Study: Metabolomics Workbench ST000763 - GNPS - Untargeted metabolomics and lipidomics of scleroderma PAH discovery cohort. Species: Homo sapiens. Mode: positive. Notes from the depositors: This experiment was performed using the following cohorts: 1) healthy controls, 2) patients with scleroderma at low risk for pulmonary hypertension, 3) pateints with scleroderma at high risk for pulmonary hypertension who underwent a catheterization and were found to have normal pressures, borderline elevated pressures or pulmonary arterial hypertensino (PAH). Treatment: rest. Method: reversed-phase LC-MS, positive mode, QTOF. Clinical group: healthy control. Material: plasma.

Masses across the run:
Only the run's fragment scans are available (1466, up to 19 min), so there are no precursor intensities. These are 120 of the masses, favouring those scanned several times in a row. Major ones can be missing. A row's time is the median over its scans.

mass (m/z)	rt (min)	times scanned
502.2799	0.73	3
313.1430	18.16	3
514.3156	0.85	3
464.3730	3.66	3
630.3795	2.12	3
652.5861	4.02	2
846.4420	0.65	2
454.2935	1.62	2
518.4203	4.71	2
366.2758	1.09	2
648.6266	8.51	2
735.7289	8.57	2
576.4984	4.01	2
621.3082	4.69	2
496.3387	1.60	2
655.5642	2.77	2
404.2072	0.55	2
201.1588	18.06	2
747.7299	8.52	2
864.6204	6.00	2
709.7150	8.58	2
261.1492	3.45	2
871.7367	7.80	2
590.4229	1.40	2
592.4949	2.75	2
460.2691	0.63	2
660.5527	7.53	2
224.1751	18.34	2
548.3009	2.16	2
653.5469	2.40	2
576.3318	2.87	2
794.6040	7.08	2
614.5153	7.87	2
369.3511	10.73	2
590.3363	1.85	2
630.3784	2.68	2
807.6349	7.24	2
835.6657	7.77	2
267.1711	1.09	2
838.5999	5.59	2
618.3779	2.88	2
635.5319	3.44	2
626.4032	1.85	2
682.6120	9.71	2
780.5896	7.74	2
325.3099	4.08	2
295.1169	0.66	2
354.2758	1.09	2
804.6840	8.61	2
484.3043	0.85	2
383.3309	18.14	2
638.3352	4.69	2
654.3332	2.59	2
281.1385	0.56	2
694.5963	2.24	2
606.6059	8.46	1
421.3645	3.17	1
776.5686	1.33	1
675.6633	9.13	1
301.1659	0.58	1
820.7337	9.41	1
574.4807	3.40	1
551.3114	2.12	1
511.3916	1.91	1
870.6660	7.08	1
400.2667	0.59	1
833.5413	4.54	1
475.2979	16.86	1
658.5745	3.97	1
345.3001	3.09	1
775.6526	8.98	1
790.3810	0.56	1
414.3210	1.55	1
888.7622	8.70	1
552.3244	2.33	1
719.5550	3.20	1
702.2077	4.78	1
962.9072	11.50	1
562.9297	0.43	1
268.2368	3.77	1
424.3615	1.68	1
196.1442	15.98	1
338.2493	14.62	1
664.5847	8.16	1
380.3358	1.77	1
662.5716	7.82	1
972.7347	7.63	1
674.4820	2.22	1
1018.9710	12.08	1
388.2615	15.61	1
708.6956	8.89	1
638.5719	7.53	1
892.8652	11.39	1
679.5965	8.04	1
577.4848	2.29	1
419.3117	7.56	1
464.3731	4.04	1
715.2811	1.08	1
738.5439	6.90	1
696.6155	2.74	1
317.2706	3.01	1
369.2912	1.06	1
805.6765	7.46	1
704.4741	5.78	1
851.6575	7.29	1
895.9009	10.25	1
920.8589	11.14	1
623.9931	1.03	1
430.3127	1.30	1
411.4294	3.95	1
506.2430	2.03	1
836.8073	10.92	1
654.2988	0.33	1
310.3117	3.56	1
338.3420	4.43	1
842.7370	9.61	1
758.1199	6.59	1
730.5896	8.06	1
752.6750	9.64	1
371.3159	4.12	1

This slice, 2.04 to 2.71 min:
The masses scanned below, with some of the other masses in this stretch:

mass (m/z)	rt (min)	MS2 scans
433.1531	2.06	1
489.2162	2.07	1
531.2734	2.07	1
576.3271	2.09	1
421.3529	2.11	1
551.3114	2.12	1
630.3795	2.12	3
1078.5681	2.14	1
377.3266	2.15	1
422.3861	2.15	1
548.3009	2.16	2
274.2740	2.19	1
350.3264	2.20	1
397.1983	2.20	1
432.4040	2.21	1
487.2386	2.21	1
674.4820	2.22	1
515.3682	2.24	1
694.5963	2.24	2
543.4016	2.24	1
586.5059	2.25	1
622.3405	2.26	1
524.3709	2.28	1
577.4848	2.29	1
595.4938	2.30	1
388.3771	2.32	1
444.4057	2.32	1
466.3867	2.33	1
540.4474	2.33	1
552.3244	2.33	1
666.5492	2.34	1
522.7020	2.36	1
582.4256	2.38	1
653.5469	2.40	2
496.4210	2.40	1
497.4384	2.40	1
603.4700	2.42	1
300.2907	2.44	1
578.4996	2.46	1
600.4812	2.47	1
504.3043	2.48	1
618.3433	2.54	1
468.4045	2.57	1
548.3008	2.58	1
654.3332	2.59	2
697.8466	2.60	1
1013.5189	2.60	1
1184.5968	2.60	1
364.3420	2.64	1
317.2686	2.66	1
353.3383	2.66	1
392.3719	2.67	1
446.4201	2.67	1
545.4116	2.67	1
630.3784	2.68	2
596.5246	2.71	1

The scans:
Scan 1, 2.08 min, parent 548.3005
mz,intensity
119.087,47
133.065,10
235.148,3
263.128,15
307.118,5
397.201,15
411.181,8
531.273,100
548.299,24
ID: Likely formula C33H38O6 ([M+NH4]+, ion C33H42NO6+).
Annotated peaks:
  119.087 = C9H11+
  133.065 = C9H9O+
  263.128 = C15H19O4+
  307.118 = C16H19O6+
  397.201 = C24H29O5+
  411.181 = C24H27O6+
  531.273 = C33H39O6+ (NH3 lost)
  548.299 = C33H42NO6+ precursor

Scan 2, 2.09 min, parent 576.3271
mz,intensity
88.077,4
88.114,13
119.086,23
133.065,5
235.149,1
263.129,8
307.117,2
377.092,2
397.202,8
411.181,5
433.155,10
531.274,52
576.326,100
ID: Small ions: 119.086 C9H11+, 88.077 C4H10NO+. No formula scored well. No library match.

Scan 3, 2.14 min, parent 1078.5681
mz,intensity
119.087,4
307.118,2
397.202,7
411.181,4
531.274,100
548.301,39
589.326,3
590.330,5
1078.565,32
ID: Appears at about the same time as scan 1, and the two masses fit one molecule, C33H38O6, as [M+NH4]+ there and [2M+NH4]+ here. So this ion is probably C66H80NO12+.

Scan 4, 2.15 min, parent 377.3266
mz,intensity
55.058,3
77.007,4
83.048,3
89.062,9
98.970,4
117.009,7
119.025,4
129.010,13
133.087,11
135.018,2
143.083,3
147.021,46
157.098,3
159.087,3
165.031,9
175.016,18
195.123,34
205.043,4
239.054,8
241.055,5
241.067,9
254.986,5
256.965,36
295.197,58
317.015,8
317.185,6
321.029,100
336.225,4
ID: Tentative composition C21H45O5+.

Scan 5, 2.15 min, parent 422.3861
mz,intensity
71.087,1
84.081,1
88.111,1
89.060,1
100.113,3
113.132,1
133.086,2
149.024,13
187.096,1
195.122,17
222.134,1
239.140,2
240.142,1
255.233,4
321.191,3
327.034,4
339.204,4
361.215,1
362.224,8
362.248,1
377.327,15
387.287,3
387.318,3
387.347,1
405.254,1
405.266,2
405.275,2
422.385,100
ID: Tentative composition C23H52NO5+. This scan alone may not settle the call.

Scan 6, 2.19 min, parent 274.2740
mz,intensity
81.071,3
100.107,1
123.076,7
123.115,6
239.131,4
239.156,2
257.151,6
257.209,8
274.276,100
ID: Tentative composition C16H36NO2+.

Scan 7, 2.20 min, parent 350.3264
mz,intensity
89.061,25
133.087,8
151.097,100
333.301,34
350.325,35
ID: [M+NH4]+ of C19H40O4; a weak lead is 2-[2-(2-tridecoxyethoxy)ethoxy]ethanol, CCCCCCCCCCCCCOCCOCCOCCO or something close to it. Likely class: Organooxygen compounds.
Annotated peaks:
  151.097 = C6H15O4+
  333.301 = C19H41O4+ (NH3 lost)
  350.325 = C19H44NO4+ precursor

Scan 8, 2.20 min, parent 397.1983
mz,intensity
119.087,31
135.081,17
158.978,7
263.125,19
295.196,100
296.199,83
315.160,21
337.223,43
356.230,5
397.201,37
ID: Tentative composition C24H29O5+. This scan alone may not settle the call. Much of the strong signal is not assigned to this ion.

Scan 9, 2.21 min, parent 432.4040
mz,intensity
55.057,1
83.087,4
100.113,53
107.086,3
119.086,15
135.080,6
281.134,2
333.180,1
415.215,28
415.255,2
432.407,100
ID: Tentative composition C25H54NO4+.
Annotated peaks:
  100.113 = C6H14N+
  107.086 = C8H11+
  119.086 = C9H11+
  135.080 = C9H11O+
  432.407 = C25H54NO4+ precursor

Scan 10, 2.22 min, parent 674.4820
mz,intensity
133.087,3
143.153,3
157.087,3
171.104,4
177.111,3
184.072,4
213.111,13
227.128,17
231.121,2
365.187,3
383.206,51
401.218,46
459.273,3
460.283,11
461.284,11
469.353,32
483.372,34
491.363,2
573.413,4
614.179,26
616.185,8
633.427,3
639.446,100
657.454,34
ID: Tentative composition C36H68NO10+.
Annotated peaks:
  213.111 = C11H17O4+
  227.128 = C12H19O4+
  401.218 = C20H33O8+
  469.353 = C27H49O6+
  483.372 = C28H51O6+
  573.413 = C35H57O6+
  639.446 = C36H63O9+ (H2O + NH3 lost)
  657.454 = C36H65O10+ (NH3 lost)

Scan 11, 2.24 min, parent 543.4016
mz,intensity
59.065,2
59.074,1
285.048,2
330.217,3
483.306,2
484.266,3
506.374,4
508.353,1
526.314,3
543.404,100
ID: Tentative composition C32H56NaO5+. Another ion of the same compound would help confirm this.

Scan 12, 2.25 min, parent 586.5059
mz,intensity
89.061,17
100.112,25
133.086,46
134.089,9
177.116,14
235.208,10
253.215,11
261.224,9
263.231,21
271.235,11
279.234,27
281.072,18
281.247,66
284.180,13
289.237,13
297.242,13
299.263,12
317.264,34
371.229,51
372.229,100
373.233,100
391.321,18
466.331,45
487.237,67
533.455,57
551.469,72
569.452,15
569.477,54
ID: Tentative composition C34H68NO6+. This scan alone may not settle the call.

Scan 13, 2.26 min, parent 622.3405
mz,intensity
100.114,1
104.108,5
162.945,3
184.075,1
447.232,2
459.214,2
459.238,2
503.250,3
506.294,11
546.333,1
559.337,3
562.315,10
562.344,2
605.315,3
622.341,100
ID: Losses from the precursor: NH3 to 605.315. Small ions: 104.108 C5H14NO+. Possible markers: 104.108 (choline). No formula scored well. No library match.

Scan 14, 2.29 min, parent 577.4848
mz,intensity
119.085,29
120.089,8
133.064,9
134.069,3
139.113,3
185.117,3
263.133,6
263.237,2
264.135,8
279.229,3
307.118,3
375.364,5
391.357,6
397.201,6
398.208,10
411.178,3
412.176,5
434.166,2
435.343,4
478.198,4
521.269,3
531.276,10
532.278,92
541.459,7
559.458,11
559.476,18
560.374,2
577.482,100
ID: Composition C36H65O5+; not identified further. This scan alone may not settle the call.

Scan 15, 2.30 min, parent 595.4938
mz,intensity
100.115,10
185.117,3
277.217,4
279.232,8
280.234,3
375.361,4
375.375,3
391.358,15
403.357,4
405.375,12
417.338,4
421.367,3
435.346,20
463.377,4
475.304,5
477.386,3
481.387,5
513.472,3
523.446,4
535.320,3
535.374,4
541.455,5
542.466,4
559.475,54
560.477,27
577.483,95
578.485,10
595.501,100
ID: Losses from the precursor: H2O to 577.483, 2 H2O to 559.475. No formula scored well. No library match.

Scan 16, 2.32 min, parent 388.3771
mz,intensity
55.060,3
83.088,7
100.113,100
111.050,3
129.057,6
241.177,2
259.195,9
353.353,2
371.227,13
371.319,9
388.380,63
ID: Small ions: 100.113 C6H14N+. Candidate ion formulas, none certain: C23H50NO3+ 0.20. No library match.

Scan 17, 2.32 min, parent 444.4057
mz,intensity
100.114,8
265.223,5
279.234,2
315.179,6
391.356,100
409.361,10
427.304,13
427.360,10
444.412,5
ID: Candidate ion formulas, none certain: C26H54NO4+ 0.21. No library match.

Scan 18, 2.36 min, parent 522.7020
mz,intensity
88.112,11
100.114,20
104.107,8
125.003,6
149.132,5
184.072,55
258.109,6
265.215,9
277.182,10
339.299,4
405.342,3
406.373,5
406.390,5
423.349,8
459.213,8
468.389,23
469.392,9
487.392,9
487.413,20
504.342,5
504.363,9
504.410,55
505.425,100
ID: Small ions: 104.107 C5H14NO+, 88.112 C5H14N+. No formula scored well. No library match.

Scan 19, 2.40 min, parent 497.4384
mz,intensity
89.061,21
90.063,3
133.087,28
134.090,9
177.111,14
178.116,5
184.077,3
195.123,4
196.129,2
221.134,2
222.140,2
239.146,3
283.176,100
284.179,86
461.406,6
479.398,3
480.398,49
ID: Small ions: 133.087 C6H13O3+, 89.061 C4H9O2+. Possible markers: 133.087 (polyethylene glycol unit), 89.061 (polyethylene glycol unit). No formula scored well. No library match.

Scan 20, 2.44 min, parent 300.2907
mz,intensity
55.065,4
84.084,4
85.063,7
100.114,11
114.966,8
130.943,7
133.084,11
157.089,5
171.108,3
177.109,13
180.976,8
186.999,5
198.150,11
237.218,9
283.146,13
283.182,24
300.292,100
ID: Composition C18H38NO2+; not identified further. This scan alone may not settle the call.

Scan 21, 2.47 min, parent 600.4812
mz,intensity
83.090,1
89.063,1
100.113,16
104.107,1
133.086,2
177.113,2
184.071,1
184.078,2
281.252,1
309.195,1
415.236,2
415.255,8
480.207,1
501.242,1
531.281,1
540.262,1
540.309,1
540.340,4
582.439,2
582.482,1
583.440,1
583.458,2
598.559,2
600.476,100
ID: Losses from the precursor: NH3 to 583.458. Small ions: 100.113 C6H14N+. Candidate ion formulas, none certain: C34H66NO7+ 0.71. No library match.

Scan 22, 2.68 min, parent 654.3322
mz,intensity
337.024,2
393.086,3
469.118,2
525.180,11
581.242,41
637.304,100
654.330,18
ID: Tentatively CC(C)(C)c1ccc(OP2(=O)OCC3(CO2)COP(=O)(Oc2ccc(C(C)(C)C)cc2C(C)(C)C)OC3)c(C(C)(C)C)c1 (C33H50O8P2, [M+NH4]+).
Annotated peaks:
  525.180 = C25H35O8P2+
  581.242 = C29H43O8P2+ (C4H11N lost)
  637.304 = C33H51O8P2+ (NH3 lost)
  654.330 = C33H54NO8P2+ precursor
Possible structures for C33H50O8P2 [M+NH4]+ (probability):
  CC(C)(C)c1ccc(OP2(=O)OCC3(CO2)COP(=O)(Oc2ccc(C(C)(C)C)cc2C(C)(C)C)OC3)c(C(C)(C)C)c1 (63%)
  something else (37%)

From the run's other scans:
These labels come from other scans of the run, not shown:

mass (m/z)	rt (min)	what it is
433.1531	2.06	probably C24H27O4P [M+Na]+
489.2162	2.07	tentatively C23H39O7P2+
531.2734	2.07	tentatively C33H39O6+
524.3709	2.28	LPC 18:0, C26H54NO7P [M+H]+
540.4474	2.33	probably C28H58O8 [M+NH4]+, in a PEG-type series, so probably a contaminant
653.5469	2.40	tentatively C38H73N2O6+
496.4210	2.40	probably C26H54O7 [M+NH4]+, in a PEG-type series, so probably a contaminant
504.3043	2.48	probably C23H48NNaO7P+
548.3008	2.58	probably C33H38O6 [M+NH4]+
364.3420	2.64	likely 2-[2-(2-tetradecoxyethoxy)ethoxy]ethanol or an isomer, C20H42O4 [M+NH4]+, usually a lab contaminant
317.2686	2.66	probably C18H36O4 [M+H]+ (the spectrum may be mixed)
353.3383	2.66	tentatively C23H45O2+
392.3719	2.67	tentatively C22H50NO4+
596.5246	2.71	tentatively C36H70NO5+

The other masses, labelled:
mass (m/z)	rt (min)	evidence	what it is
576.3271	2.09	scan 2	unknown
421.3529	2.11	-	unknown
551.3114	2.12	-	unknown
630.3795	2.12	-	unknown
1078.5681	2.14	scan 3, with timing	probably [2M+NH4]+ of the molecule that gives 548.3009 (C33H38O6)
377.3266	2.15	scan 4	tentatively C21H45O5+
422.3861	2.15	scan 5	tentatively C23H52NO5+
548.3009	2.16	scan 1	probably C33H38O6 [M+NH4]+
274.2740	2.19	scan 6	tentatively C16H36NO2+
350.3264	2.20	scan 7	tentatively 2-[2-(2-tridecoxyethoxy)ethoxy]ethanol or an isomer, C19H40O4 [M+NH4]+, usually a lab contaminant
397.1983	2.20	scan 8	tentatively C24H29O5+ (the spectrum may be mixed)
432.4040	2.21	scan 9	tentatively C25H54NO4+
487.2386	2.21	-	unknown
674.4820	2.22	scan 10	tentatively C36H68NO10+
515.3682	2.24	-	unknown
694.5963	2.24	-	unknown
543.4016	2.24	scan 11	tentatively C32H56NaO5+
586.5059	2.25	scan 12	tentatively C34H68NO6+
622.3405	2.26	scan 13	unknown
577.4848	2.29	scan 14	probably C36H65O5+
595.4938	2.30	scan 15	unknown
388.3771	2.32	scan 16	unknown
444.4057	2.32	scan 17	unknown
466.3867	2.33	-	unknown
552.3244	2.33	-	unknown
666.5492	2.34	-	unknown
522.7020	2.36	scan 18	unknown
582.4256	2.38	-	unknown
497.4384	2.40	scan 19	unknown
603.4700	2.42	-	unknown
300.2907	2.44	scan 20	probably C18H38NO2+
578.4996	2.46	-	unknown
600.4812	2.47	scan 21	unknown
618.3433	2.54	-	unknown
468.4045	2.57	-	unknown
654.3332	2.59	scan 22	tentatively CC(C)(C)c1ccc(OP2(=O)OCC3(CO2)COP(=O)(Oc2ccc(C(C)(C)C)cc2C(C)(C)C)OC3)c(C(C)(C)C)c1, C33H50O8P2 [M+NH4]+, usually a lab contaminant
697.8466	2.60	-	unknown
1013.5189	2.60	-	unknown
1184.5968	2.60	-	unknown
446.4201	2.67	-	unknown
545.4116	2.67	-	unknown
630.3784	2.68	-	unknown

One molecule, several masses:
- At 2.16 min, 2 masses probably come from one molecule, C33H38O6: 548.3009 [M+NH4]+ and 1078.5681 [2M+NH4]+.